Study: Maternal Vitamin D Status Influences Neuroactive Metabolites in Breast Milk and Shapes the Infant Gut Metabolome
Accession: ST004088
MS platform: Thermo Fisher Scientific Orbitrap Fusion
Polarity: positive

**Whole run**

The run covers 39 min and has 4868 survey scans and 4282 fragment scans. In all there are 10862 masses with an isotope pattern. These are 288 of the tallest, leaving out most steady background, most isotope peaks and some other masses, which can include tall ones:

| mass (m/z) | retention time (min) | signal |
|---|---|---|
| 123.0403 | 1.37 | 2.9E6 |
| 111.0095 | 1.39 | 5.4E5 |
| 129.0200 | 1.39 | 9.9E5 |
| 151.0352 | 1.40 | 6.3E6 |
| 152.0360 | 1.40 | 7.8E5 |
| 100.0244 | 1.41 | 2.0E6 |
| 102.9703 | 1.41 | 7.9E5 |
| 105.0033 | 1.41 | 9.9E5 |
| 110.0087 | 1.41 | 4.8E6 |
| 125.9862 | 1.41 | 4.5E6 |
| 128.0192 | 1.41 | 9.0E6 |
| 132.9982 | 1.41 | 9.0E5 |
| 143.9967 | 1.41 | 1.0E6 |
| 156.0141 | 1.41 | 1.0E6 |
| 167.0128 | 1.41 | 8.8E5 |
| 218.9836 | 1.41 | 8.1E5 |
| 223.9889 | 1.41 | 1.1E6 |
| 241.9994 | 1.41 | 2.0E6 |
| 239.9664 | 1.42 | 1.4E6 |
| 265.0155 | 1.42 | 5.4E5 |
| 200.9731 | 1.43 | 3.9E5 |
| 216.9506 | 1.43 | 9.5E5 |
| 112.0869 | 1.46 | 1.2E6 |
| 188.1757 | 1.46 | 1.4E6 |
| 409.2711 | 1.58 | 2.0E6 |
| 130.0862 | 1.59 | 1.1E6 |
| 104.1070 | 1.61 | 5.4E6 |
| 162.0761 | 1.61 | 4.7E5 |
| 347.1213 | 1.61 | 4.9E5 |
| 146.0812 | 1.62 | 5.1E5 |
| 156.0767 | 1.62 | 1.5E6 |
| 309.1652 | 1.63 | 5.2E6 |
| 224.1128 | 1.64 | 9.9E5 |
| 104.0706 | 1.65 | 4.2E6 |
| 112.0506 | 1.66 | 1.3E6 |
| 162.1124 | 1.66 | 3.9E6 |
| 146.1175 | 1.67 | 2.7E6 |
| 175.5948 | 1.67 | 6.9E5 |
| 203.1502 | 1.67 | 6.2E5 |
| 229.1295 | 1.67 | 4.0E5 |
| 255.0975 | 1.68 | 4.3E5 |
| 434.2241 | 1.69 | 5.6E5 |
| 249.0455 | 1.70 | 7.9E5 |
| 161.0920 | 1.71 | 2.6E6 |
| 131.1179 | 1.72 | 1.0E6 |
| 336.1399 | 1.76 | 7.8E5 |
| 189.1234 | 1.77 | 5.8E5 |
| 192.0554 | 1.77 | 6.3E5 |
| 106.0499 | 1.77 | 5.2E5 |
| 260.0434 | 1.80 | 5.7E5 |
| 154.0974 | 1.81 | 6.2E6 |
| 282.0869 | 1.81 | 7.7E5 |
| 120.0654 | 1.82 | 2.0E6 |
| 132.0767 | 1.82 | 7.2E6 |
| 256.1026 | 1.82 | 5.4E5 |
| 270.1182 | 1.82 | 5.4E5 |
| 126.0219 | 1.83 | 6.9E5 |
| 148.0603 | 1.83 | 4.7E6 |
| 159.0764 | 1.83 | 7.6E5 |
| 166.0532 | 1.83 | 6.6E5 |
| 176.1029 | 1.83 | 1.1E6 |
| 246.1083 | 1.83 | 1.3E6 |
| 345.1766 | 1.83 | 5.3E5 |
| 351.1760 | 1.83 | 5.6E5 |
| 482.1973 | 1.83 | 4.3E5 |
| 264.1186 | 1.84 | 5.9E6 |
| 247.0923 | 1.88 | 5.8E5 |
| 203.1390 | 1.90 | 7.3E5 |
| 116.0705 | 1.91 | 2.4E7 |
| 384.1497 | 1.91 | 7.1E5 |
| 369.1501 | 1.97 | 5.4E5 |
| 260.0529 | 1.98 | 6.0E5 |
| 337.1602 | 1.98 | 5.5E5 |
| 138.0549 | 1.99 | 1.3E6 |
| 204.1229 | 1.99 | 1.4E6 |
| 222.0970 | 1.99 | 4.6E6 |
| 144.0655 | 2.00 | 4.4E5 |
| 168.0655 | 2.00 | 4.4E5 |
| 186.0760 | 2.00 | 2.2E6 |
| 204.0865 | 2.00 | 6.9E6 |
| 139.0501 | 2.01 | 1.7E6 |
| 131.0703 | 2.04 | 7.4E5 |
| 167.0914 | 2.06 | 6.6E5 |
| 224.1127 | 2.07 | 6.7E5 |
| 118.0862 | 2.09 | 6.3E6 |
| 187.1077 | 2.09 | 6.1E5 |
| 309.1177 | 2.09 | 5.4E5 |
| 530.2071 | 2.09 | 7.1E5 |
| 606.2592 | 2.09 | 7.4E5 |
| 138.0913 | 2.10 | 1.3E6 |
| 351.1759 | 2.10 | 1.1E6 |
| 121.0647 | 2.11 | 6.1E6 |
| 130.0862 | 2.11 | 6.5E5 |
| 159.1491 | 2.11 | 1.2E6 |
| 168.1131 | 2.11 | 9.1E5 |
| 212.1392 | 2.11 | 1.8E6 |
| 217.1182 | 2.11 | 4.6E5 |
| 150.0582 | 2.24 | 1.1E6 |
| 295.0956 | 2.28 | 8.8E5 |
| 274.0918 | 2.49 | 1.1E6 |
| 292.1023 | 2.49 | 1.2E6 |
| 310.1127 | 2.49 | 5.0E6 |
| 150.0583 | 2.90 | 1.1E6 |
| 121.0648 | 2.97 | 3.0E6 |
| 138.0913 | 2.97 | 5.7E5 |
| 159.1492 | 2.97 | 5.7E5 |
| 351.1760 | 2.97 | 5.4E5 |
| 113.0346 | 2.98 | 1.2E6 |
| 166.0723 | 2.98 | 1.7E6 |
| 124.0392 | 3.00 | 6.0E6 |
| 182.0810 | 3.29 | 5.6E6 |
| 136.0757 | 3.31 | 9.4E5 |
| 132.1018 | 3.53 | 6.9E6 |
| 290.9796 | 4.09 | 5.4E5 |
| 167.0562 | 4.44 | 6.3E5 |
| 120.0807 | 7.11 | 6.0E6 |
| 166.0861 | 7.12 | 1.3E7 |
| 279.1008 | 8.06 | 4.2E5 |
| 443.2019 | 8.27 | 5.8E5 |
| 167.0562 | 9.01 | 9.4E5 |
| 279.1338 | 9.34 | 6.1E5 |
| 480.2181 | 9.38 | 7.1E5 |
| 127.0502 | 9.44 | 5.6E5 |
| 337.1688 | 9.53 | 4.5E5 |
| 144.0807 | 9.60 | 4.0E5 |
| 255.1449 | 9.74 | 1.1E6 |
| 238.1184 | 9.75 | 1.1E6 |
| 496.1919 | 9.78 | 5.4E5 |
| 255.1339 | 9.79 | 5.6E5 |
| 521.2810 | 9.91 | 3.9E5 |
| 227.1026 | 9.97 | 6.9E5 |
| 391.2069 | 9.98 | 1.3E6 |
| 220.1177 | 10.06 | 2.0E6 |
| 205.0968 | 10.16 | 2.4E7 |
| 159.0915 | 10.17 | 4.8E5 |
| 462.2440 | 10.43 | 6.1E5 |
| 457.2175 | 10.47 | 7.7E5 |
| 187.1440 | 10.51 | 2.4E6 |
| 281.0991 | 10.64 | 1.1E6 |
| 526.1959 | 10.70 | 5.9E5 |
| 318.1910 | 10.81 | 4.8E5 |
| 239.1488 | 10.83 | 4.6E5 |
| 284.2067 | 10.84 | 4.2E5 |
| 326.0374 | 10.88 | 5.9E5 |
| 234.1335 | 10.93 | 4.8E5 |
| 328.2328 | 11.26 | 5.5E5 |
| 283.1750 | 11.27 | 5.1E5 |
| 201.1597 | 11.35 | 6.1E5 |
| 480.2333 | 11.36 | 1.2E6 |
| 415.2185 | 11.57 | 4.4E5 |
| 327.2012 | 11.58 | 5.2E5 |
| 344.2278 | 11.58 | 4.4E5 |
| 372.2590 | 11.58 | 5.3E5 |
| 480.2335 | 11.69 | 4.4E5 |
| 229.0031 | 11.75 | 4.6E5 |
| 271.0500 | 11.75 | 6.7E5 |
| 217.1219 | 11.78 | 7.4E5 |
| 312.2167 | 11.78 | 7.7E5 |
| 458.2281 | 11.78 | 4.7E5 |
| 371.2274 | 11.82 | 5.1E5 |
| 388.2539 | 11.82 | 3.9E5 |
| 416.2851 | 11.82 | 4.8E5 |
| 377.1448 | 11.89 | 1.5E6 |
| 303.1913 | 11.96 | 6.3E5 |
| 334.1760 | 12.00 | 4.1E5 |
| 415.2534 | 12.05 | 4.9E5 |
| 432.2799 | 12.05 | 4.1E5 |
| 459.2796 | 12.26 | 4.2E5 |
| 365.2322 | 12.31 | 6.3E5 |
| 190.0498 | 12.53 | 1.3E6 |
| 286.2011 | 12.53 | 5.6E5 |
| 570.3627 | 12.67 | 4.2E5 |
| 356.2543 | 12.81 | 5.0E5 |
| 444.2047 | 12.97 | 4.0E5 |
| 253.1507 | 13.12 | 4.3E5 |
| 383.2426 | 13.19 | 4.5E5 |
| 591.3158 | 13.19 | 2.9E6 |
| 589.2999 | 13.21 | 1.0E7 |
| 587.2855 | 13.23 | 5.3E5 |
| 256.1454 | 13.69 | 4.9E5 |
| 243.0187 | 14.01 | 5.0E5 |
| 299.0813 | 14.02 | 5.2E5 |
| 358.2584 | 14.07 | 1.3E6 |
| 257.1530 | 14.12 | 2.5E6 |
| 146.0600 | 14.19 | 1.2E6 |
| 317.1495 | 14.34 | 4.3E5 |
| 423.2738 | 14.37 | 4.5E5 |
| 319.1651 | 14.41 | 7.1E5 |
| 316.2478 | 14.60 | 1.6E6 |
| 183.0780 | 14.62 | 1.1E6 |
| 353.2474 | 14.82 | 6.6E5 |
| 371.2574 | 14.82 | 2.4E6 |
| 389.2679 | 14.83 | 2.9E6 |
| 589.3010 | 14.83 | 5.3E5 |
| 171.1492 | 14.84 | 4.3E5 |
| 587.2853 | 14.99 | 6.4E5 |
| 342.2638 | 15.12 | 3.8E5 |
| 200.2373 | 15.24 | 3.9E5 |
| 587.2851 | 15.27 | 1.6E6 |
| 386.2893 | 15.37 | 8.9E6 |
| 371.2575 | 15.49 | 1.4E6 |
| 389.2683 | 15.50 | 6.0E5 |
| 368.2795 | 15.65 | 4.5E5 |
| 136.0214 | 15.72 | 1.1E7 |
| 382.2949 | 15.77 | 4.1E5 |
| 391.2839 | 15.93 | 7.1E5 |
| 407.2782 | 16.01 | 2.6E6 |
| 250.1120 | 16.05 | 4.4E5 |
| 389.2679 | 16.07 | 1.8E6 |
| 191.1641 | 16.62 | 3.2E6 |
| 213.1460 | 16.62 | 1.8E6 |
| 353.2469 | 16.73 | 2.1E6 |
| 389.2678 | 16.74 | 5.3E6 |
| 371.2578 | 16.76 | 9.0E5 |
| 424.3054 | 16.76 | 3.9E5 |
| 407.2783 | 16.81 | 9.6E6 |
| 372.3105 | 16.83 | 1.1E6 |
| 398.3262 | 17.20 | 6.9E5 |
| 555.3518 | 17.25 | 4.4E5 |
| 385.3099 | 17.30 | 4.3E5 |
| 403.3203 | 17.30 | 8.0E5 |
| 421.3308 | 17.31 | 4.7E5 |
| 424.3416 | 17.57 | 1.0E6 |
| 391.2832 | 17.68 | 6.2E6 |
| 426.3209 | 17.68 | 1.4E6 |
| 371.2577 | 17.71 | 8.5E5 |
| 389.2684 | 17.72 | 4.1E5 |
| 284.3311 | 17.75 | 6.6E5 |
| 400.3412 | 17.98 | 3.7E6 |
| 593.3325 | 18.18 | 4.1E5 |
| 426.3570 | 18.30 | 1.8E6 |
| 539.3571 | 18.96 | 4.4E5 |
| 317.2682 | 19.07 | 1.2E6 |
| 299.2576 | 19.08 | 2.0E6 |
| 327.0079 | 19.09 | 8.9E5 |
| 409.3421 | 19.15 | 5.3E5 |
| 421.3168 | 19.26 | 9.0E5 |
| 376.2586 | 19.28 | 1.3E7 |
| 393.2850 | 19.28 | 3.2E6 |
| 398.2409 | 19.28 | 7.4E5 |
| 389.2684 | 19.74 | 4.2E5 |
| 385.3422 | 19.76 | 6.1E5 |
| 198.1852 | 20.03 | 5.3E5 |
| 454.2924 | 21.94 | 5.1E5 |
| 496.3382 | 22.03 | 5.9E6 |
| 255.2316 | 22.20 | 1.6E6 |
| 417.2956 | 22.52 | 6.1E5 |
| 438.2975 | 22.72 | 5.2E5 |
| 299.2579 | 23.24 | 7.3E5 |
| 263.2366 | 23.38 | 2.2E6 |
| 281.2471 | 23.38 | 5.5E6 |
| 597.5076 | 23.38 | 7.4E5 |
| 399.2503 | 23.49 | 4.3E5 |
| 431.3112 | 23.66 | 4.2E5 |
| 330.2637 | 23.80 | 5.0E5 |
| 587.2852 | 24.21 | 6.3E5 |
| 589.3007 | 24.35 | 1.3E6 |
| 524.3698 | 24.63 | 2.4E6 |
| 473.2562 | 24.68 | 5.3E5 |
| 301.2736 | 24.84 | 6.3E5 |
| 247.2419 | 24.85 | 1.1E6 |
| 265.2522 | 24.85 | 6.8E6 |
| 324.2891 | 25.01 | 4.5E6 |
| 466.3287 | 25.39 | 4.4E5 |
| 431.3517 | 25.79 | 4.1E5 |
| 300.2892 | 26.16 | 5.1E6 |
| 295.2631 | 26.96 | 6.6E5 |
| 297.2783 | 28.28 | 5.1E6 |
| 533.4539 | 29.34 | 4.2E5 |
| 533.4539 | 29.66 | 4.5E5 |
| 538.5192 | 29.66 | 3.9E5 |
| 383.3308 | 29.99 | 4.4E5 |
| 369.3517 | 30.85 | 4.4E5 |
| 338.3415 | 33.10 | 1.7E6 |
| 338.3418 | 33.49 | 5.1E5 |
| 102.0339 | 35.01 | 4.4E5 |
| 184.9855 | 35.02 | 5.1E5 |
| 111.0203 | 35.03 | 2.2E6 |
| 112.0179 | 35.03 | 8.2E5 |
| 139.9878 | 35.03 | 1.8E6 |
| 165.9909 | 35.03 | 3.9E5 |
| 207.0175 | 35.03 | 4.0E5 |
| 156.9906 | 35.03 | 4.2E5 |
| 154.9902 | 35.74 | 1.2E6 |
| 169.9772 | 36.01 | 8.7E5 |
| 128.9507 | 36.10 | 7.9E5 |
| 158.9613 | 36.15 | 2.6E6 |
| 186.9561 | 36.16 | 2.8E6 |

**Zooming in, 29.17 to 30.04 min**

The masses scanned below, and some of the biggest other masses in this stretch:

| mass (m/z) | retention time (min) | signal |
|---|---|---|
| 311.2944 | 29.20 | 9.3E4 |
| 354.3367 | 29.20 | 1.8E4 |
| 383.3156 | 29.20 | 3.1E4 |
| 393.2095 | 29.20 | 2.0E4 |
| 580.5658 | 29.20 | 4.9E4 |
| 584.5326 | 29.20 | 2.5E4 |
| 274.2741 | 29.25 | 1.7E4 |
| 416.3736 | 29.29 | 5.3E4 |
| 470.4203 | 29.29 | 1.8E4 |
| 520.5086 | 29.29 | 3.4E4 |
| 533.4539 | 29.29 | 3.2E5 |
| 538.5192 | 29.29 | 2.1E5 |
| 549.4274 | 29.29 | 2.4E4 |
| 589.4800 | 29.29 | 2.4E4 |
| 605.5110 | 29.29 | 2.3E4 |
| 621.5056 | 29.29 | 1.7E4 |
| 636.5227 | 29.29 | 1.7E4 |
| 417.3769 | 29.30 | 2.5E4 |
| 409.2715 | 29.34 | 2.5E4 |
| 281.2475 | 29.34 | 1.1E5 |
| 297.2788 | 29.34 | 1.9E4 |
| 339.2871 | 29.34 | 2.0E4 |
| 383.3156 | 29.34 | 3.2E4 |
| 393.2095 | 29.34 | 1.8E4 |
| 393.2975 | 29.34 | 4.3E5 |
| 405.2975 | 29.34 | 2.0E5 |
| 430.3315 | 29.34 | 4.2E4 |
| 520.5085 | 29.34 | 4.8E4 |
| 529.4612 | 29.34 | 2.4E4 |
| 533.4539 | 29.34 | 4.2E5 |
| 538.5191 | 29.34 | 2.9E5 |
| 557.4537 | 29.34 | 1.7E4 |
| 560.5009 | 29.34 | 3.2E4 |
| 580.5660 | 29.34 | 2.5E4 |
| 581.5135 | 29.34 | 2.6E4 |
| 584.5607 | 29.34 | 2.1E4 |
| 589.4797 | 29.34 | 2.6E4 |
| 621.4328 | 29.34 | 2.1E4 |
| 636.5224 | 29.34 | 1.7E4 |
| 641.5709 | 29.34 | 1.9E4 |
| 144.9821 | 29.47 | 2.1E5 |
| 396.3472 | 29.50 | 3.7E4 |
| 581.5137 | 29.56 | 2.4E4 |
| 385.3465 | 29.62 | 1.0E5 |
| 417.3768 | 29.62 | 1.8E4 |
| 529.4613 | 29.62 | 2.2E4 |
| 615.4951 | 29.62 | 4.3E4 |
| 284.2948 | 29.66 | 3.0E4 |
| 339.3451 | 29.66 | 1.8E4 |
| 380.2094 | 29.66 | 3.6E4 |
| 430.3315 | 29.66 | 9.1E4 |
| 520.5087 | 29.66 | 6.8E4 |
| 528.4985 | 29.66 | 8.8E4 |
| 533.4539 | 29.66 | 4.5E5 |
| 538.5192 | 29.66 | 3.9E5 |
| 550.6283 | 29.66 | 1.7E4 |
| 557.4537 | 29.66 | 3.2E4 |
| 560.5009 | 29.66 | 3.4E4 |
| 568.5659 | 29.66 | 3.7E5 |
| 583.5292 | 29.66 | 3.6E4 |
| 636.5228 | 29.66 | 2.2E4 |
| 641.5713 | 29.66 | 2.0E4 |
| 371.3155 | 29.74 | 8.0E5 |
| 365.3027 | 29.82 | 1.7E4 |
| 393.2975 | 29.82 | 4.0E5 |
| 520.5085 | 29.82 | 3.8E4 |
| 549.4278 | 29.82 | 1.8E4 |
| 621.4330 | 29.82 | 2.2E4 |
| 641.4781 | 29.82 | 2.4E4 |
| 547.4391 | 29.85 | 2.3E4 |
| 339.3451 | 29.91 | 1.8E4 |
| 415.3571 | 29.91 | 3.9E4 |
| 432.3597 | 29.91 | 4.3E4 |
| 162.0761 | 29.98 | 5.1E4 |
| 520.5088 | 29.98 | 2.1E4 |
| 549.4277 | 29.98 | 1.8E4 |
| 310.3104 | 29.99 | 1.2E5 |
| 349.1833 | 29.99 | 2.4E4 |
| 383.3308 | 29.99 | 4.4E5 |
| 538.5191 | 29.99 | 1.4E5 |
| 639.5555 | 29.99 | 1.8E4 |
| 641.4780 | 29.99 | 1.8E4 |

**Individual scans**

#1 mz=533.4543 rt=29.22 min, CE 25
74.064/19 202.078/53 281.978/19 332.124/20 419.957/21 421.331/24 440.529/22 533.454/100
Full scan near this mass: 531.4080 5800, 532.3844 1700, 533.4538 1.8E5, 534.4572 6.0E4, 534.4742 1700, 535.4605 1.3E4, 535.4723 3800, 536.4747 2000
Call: Ion formula C32H62NaO4+; adduct and structure open. This ion alone may not settle the call.

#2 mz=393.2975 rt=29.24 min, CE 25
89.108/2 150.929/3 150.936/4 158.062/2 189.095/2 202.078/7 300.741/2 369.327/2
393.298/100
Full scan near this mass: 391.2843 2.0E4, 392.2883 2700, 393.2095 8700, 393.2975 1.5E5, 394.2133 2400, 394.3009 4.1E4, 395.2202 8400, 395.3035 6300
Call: Ion formula C22H42NaO4+; adduct and structure open. This scan alone may not settle the call.

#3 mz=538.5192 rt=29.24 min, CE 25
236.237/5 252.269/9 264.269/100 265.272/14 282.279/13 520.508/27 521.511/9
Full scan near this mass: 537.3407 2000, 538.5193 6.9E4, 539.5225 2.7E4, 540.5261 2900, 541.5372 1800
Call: Level 3: Cer 18:1;O2/16:0 | C34H67NO3 | [M+H]+.
Annotated peaks:
  236.237 C16H30N+
  252.269 C17H34N+
  264.269 C18H34N+
  282.279 C18H36NO+
  520.508 C34H66NO2+

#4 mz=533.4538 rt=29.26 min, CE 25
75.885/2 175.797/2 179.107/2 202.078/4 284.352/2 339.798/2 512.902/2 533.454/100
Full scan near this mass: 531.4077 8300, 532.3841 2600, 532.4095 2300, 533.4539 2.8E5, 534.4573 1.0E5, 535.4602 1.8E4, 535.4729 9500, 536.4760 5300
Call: Ion formula C32H62NaO4+; adduct and structure open. This ion alone may not settle the call.

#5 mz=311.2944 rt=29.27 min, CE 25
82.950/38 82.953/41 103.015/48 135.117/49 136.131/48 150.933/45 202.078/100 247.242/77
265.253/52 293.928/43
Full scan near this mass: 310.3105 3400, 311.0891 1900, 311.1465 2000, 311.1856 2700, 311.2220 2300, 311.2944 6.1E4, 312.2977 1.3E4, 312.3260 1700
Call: Best ion formula, uncertain: C20H39O2+. Some main peaks are unassigned, so the spectrum may be mixed.

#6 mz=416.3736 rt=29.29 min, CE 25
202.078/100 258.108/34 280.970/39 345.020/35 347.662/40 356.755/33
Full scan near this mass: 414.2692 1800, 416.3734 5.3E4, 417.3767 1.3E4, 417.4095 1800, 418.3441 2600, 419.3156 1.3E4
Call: Best ion formula, uncertain: C24H50NO4+. Some main peaks are unassigned, so the spectrum may be mixed.

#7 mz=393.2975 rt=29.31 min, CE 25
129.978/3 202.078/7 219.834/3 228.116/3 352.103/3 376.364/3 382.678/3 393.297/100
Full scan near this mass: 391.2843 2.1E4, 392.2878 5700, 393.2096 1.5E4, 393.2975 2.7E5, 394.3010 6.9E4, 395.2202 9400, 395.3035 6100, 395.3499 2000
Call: Ion formula C22H42NaO4+; adduct and structure open. This ion alone may not settle the call.

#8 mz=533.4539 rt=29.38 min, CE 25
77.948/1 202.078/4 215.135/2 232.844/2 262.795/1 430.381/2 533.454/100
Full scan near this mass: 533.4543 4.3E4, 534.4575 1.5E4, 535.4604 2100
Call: Ion formula C32H62NaO4+; adduct and structure open. This ion alone may not settle the call.

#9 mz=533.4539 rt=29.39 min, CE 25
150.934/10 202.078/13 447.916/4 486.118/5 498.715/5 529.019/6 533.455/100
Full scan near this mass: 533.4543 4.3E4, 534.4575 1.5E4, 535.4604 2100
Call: Ion formula C32H62NaO4+; adduct and structure open. This ion alone may not settle the call.

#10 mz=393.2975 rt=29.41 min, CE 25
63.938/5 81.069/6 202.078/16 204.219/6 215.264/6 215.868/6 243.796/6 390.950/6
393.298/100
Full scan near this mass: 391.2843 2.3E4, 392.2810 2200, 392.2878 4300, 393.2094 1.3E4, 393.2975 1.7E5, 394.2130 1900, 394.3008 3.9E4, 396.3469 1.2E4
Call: Ion formula C22H42NaO4+; adduct and structure open. This ion alone may not settle the call.

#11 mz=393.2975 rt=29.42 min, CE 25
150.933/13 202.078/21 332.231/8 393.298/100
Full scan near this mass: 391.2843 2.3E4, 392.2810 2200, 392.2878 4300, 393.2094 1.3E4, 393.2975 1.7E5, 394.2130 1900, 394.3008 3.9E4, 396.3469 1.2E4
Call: Ion formula C22H42NaO4+; adduct and structure open. This ion alone may not settle the call.

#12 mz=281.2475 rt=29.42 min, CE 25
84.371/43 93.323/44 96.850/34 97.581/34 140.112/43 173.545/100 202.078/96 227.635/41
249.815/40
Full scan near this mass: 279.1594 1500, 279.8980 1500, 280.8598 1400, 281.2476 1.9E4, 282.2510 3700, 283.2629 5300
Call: Best ion formula, uncertain: C18H33O2+. Some main peaks are unassigned, so the spectrum may be mixed.

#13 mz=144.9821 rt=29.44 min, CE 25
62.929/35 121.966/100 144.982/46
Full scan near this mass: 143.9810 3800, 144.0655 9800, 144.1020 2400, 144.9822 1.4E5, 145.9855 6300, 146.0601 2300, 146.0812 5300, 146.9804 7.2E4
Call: Reads as inorganic or metal-containing ion.

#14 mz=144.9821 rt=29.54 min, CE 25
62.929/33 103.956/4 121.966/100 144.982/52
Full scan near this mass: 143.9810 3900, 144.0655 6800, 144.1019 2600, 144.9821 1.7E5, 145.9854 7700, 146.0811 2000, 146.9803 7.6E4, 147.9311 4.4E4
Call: Reads as inorganic or metal-containing ion.

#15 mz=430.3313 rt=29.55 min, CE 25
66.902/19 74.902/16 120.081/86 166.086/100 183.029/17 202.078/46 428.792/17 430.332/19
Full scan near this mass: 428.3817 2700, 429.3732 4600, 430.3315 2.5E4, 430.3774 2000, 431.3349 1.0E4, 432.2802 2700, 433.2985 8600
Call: Best ion formula, uncertain: C27H44NO3+.
Annotated peaks:
  120.081 C8H10N+
  166.086 C9H12NO2+
  430.332 C27H44NO3+ (precursor)

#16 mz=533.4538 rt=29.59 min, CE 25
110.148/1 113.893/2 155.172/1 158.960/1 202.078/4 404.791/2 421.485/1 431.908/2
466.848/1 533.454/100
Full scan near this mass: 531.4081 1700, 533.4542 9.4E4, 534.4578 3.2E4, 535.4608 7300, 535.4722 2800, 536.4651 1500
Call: Ion formula C32H62NaO4+; adduct and structure open. This ion alone may not settle the call.

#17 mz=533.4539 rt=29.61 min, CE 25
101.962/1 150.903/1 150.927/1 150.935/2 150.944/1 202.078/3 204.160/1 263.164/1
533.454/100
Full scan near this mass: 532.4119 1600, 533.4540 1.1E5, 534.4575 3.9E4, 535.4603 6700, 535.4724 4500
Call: Ion formula C32H62NaO4+; adduct and structure open. This ion alone may not settle the call.

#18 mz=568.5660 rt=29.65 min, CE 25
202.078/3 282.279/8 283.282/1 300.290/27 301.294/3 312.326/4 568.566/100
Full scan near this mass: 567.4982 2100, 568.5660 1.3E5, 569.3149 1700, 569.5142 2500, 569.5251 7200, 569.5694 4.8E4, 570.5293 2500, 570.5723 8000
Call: Ion formula C36H74NO3+; adduct and structure open.
Annotated peaks:
  282.279 C18H36NO+
  300.290 C18H38NO2+
  312.326 C20H42NO+
  568.566 C36H74NO3+ (precursor)

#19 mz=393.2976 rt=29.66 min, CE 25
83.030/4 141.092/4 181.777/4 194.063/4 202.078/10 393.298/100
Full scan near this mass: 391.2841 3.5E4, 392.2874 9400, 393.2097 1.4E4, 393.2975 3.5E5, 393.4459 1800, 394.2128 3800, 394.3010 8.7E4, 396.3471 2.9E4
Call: Ion formula C22H42NaO4+; adduct and structure open. This ion alone may not settle the call.

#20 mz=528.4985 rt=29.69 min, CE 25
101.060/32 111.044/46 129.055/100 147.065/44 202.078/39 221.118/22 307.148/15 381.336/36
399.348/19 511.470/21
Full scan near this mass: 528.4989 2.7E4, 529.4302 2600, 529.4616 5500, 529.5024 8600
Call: Ion C32H66NO4+, likely [M+NH4]+ of C32H62O4; structure open. Class: Fatty Acyls.
Annotated peaks:
  101.060 C5H9O2+
  111.044 C6H7O2+
  129.055 C6H9O3+
  147.065 C6H11O4+
  399.348 C24H47O4+
  511.470 C32H63O4+
Ranked candidates for C32H62O4 [M+NH4]+:
  ditridecyl hexanedioate, CCCCCCCCCCCCCOC(=O)CCCCC(=O)OCCCCCCCCCCCCC 28%
  6-hexacosoxy-6-oxohexanoic acid, CCCCCCCCCCCCCCCCCCCCCCCCCCOC(=O)CCCCC(=O)O 4%
  1-O-dodecyl 6-O-tetradecyl hexanedioate, CCCCCCCCCCCCCCOC(=O)CCCCC(=O)OCCCCCCCCCCCC 4%
  bis(11-methyldodecyl) hexanedioate, CC(C)CCCCCCCCCCOC(=O)CCCCC(=O)OCCCCCCCCCCC(C)C 4%
  something else 60%

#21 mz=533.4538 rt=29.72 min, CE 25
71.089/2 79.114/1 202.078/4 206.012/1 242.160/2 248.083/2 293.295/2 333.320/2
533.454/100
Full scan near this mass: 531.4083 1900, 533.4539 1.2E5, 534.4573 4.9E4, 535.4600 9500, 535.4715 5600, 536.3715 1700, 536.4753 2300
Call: Ion formula C32H62NaO4+; adduct and structure open. This ion alone may not settle the call.

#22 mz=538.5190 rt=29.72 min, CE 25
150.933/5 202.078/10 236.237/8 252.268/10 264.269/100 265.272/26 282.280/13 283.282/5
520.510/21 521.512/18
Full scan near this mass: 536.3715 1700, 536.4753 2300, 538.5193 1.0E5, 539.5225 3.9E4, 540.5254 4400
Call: The fragments point to ceramide: Cer 18:1;O2/16:0, C34H67NO3, [M+H]+. Double-bond positions are not determined.
Annotated peaks:
  236.237 C16H30N+
  252.268 C17H34N+
  264.269 C18H34N+
  282.280 C18H36NO+
  520.510 C34H66NO2+

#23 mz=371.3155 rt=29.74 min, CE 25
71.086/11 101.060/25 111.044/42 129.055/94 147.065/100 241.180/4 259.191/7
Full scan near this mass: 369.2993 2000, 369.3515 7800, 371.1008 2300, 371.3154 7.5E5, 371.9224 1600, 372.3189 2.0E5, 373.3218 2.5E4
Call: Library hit: Di(2-ethylhexyl) adipate; C22H42O4; [M+H]+; CCCCC(CC)COC(=O)CCCCC(=O)OCC(CC)CCCC.
Annotated peaks:
  71.086 C5H11+
  101.060 C5H9O2+
  111.044 C6H7O2+
  129.055 C6H9O3+
  147.065 C6H11O4+
  241.180 C14H25O3+ (piece *C(=O)CCCCC(=O)OCC(CC)CCCC)
  259.191 C14H27O4+ (piece *OC(=O)CCCCC(=O)OCC(CC)CCCC)

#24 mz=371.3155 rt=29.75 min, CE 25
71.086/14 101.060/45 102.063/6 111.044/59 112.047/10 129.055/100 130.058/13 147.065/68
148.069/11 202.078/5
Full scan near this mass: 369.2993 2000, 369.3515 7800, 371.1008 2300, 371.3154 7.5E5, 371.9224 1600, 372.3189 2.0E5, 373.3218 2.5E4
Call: Formula C22H42O4, ion [M+H]+. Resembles Di(2-ethylhexyl) adipate (CCCCC(CC)COC(=O)CCCCC(=O)OCC(CC)CCCC) but not peak for peak; possibly an isomer.
Annotated peaks:
  71.086 C5H11+
  101.060 C5H9O2+
  111.044 C6H7O2+
  129.055 C6H9O3+
  147.065 C6H11O4+

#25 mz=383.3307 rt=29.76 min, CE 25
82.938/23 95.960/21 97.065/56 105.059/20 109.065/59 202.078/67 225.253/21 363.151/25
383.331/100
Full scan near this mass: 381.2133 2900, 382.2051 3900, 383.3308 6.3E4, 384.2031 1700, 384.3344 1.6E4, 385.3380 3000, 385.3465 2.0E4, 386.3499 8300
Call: Ion formula C27H43O+; adduct and structure open. This scan alone may not settle the call.

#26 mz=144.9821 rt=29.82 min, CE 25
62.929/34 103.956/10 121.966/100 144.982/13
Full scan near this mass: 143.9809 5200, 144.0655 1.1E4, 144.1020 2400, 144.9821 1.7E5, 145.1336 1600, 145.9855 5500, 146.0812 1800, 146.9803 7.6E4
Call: Reads as inorganic or metal-containing ion.

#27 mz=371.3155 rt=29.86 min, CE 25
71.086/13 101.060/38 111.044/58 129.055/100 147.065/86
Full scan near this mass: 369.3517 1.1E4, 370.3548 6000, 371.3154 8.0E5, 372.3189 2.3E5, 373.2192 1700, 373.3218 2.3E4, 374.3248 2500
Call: Level 2: Di(2-ethylhexyl) adipate | C22H42O4 | [M+H]+ | CCCCC(CC)COC(=O)CCCCC(=O)OCC(CC)CCCC.
Annotated peaks:
  71.086 C5H11+
  101.060 C5H9O2+
  111.044 C6H7O2+
  129.055 C6H9O3+
  147.065 C6H11O4+

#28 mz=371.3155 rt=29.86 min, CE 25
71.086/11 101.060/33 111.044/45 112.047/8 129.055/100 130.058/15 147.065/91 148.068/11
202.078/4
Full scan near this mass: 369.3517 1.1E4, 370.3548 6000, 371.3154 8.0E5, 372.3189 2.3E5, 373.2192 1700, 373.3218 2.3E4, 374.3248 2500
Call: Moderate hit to Di(2-ethylhexyl) adipate, CCCCC(CC)COC(=O)CCCCC(=O)OCC(CC)CCCC; C22H42O4 as [M+H]+. The formula is firmer than the structure.
Annotated peaks:
  71.086 C5H11+
  101.060 C5H9O2+
  111.044 C6H7O2+
  129.055 C6H9O3+
  147.065 C6H11O4+

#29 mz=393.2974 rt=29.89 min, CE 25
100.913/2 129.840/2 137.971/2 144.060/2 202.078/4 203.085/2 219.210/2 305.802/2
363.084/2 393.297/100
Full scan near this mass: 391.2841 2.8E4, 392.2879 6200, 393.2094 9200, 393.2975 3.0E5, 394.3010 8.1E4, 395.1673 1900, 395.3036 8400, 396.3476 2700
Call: Best ion formula, uncertain: C22H42NaO4+. This scan alone may not settle the call.

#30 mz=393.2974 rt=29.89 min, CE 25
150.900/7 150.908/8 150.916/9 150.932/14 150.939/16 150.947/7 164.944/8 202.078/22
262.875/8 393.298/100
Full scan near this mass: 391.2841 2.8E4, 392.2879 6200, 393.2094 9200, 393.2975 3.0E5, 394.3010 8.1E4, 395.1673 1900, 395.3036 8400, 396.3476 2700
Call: Best ion formula, uncertain: C22H42NaO4+. This scan alone may not settle the call.

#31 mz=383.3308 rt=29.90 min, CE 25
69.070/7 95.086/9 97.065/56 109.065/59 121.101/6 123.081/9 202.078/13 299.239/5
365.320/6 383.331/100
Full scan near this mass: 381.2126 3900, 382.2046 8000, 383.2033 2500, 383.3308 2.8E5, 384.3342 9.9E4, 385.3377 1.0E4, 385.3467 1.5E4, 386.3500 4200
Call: [M+H]+ of C27H42O; best candidate, uncertain: CC(C)=CCCC(C)C1CCC2C3CC=C4CC(=O)CCC4(C)C3CCC12C. Class: Steroids and steroid derivatives.
Annotated peaks:
  69.070 C5H9+
  95.086 C7H11+
  97.065 C6H9O+
  109.065 C7H9O+
  121.101 C9H13+
  123.081 C8H11O+
  365.320 C27H41+
  383.331 C27H43O+ (precursor)
Ranked candidates for C27H42O [M+H]+:
  CC(C)=CCCC(C)C1CCC2C3CC=C4CC(=O)CCC4(C)C3CCC12C 61%
  something else 39%

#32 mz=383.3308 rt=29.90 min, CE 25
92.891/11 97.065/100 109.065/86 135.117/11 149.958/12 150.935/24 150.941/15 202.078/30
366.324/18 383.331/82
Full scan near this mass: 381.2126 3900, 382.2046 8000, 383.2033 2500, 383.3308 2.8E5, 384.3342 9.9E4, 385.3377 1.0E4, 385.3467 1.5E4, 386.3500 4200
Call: Ion C27H43O+, likely [M+H]+ of C27H42O; structure open. Class: Steroids and steroid derivatives.
Annotated peaks:
  97.065 C6H9O+
  109.065 C7H9O+
  135.117 C10H15+
  383.331 C27H43O+ (precursor)

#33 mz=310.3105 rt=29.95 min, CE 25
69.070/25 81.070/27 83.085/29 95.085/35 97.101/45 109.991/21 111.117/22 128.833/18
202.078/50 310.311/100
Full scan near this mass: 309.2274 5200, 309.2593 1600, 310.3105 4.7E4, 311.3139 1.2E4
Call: Ion formula C20H40NO+; adduct and structure open.
Annotated peaks:
  69.070 C5H9+
  81.070 C6H9+
  83.085 C6H11+
  95.085 C7H11+
  97.101 C7H13+
  111.117 C8H15+
  310.311 C20H40NO+ (precursor)

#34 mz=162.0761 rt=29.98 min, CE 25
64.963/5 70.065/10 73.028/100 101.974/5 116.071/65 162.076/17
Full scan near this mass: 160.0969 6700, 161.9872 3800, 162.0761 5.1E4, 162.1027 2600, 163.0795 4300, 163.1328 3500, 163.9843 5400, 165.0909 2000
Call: Ion formula C6H12NO4+; adduct and structure open.
Annotated peaks:
  70.065 C4H8N+
  73.028 C3H5O2+
  116.071 C5H10NO2+
  162.076 C6H12NO4+ (precursor)

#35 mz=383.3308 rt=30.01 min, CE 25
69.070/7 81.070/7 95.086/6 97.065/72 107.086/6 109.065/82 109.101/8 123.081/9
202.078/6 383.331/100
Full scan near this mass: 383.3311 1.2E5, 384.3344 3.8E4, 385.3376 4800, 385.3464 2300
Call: Ion formula C27H43O+; adduct and structure open.
Annotated peaks:
  69.070 C5H9+
  81.070 C6H9+
  95.086 C7H11+
  97.065 C6H9O+
  107.086 C8H11+
  109.065 C7H9O+
  109.101 C8H13+
  123.081 C8H11O+
  383.331 C27H43O+ (precursor)

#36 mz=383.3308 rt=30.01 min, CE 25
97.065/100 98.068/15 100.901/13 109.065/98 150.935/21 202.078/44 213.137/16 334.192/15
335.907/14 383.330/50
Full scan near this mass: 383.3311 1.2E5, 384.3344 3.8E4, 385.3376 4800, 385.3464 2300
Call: Ion C27H43O+, likely [M+H]+ of C27H42O; structure open.
Annotated peaks:
  97.065 C6H9O+
  109.065 C7H9O+
  383.330 C27H43O+ (precursor)

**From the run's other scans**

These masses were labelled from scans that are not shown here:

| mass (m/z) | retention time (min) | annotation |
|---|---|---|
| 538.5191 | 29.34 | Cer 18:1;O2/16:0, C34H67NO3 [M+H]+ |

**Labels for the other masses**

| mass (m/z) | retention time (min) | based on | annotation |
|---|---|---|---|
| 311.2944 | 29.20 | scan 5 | tentatively C20H39O2+ (the spectrum may be mixed) |
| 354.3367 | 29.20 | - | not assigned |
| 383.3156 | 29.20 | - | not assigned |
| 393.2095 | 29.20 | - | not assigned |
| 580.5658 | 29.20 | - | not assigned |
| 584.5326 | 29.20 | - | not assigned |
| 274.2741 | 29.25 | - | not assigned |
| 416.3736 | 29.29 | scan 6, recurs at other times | tentatively C24H50NO4+ (the spectrum may be mixed) (perhaps background, or a peak's tail) |
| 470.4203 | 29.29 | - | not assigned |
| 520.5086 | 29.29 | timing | probably [M+H-H2O]+ of the molecule that gives 538.5192 (Cer 18:1;O2/16:0) |
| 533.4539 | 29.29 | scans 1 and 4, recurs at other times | probably C32H62NaO4+ (perhaps background, or a peak's tail) |
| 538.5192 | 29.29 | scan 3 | Cer 18:1;O2/16:0, C34H67NO3 [M+H]+ |
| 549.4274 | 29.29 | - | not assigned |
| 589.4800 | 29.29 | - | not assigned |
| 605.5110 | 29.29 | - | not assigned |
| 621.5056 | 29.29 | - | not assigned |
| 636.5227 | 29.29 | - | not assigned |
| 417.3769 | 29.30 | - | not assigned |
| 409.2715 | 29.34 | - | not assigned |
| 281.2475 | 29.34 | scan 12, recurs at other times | tentatively C18H33O2+ (the spectrum may be mixed) (perhaps background, or a peak's tail) |
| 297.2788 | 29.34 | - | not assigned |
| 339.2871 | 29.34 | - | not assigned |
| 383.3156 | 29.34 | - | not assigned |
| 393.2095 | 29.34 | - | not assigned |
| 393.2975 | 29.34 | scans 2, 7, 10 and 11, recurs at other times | probably C22H42NaO4+ (perhaps background, or a peak's tail) |
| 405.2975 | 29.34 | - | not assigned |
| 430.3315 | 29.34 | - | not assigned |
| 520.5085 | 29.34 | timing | probably [M+H-H2O]+ of the molecule that gives 538.5191 (Cer 18:1;O2/16:0) |
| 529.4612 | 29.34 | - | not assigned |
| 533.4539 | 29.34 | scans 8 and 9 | probably C32H62NaO4+ |
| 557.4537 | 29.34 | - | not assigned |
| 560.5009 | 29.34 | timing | probably [M+Na]+ of the molecule that gives 538.5191 (Cer 18:1;O2/16:0) |
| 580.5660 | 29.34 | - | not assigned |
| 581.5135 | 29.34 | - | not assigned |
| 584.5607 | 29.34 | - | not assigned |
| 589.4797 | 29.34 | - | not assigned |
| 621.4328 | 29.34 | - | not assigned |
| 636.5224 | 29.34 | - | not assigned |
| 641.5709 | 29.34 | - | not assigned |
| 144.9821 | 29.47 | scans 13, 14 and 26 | probably an inorganic or metal-containing ion |
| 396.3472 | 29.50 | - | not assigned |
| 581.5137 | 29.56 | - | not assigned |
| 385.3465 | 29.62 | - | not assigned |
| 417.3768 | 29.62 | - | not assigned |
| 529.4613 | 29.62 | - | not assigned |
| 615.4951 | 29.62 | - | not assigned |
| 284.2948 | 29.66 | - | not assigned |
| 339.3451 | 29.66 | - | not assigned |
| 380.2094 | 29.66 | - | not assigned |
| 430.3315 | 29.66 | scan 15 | tentatively C27H44NO3+ |
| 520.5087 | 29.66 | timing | probably [M+H-H2O]+ of the molecule that gives 538.5192 (Cer 18:1;O2/16:0) |
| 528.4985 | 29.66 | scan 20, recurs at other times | probably C32H62O4 [M+NH4]+ (perhaps background, or a peak's tail) |
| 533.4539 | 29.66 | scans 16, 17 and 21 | probably C32H62NaO4+ |
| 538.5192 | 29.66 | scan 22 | Cer 18:1;O2/16:0, C34H67NO3 [M+H]+ |
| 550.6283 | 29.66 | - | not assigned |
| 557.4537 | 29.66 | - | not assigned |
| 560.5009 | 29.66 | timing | probably [M+Na]+ of the molecule that gives 538.5192 (Cer 18:1;O2/16:0) |
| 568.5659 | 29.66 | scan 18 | C36H74NO3+ |
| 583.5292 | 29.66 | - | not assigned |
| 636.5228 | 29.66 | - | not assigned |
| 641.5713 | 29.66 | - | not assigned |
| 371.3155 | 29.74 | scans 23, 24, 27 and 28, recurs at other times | putatively Di(2-ethylhexyl) adipate, C22H42O4 [M+H]+, usually a lab contaminant (perhaps background, or a peak's tail) |
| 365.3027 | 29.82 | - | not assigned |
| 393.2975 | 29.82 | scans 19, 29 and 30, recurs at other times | probably C22H42NaO4+ (perhaps background, or a peak's tail) |
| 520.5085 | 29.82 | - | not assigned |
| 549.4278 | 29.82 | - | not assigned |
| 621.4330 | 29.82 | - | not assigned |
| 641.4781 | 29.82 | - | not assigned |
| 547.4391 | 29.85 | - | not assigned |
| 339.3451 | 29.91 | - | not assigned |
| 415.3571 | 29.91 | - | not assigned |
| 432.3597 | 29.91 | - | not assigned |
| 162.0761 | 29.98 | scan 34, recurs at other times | C6H12NO4+ (perhaps background, or a peak's tail) |
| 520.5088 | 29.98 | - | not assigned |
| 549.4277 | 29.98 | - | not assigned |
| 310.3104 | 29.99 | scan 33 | C20H40NO+ |
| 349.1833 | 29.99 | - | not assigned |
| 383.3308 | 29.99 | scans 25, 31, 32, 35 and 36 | tentatively CC(C)=CCCC(C)C1CCC2C3CC=C4CC(=O)CCC4(C)C3CCC12C, C27H42O [M+H]+ |
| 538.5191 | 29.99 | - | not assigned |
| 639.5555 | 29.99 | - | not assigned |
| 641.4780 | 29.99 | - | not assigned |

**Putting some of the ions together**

- At 29.29 min, 2 masses probably come from one molecule, Cer 18:1;O2/16:0 (C34H67NO3): 538.5192 [M+H]+ and 520.5086 [M+H-H2O]+.
- At 29.34 min, 3 masses probably come from one molecule, Cer 18:1;O2/16:0 (C34H67NO3): 538.5191 [M+H]+, 560.5009 [M+Na]+ and 520.5085 [M+H-H2O]+.
- At 29.66 min, 3 masses probably come from one molecule, Cer 18:1;O2/16:0 (C34H67NO3): 538.5192 [M+H]+, 560.5009 [M+Na]+ and 520.5087 [M+H-H2O]+.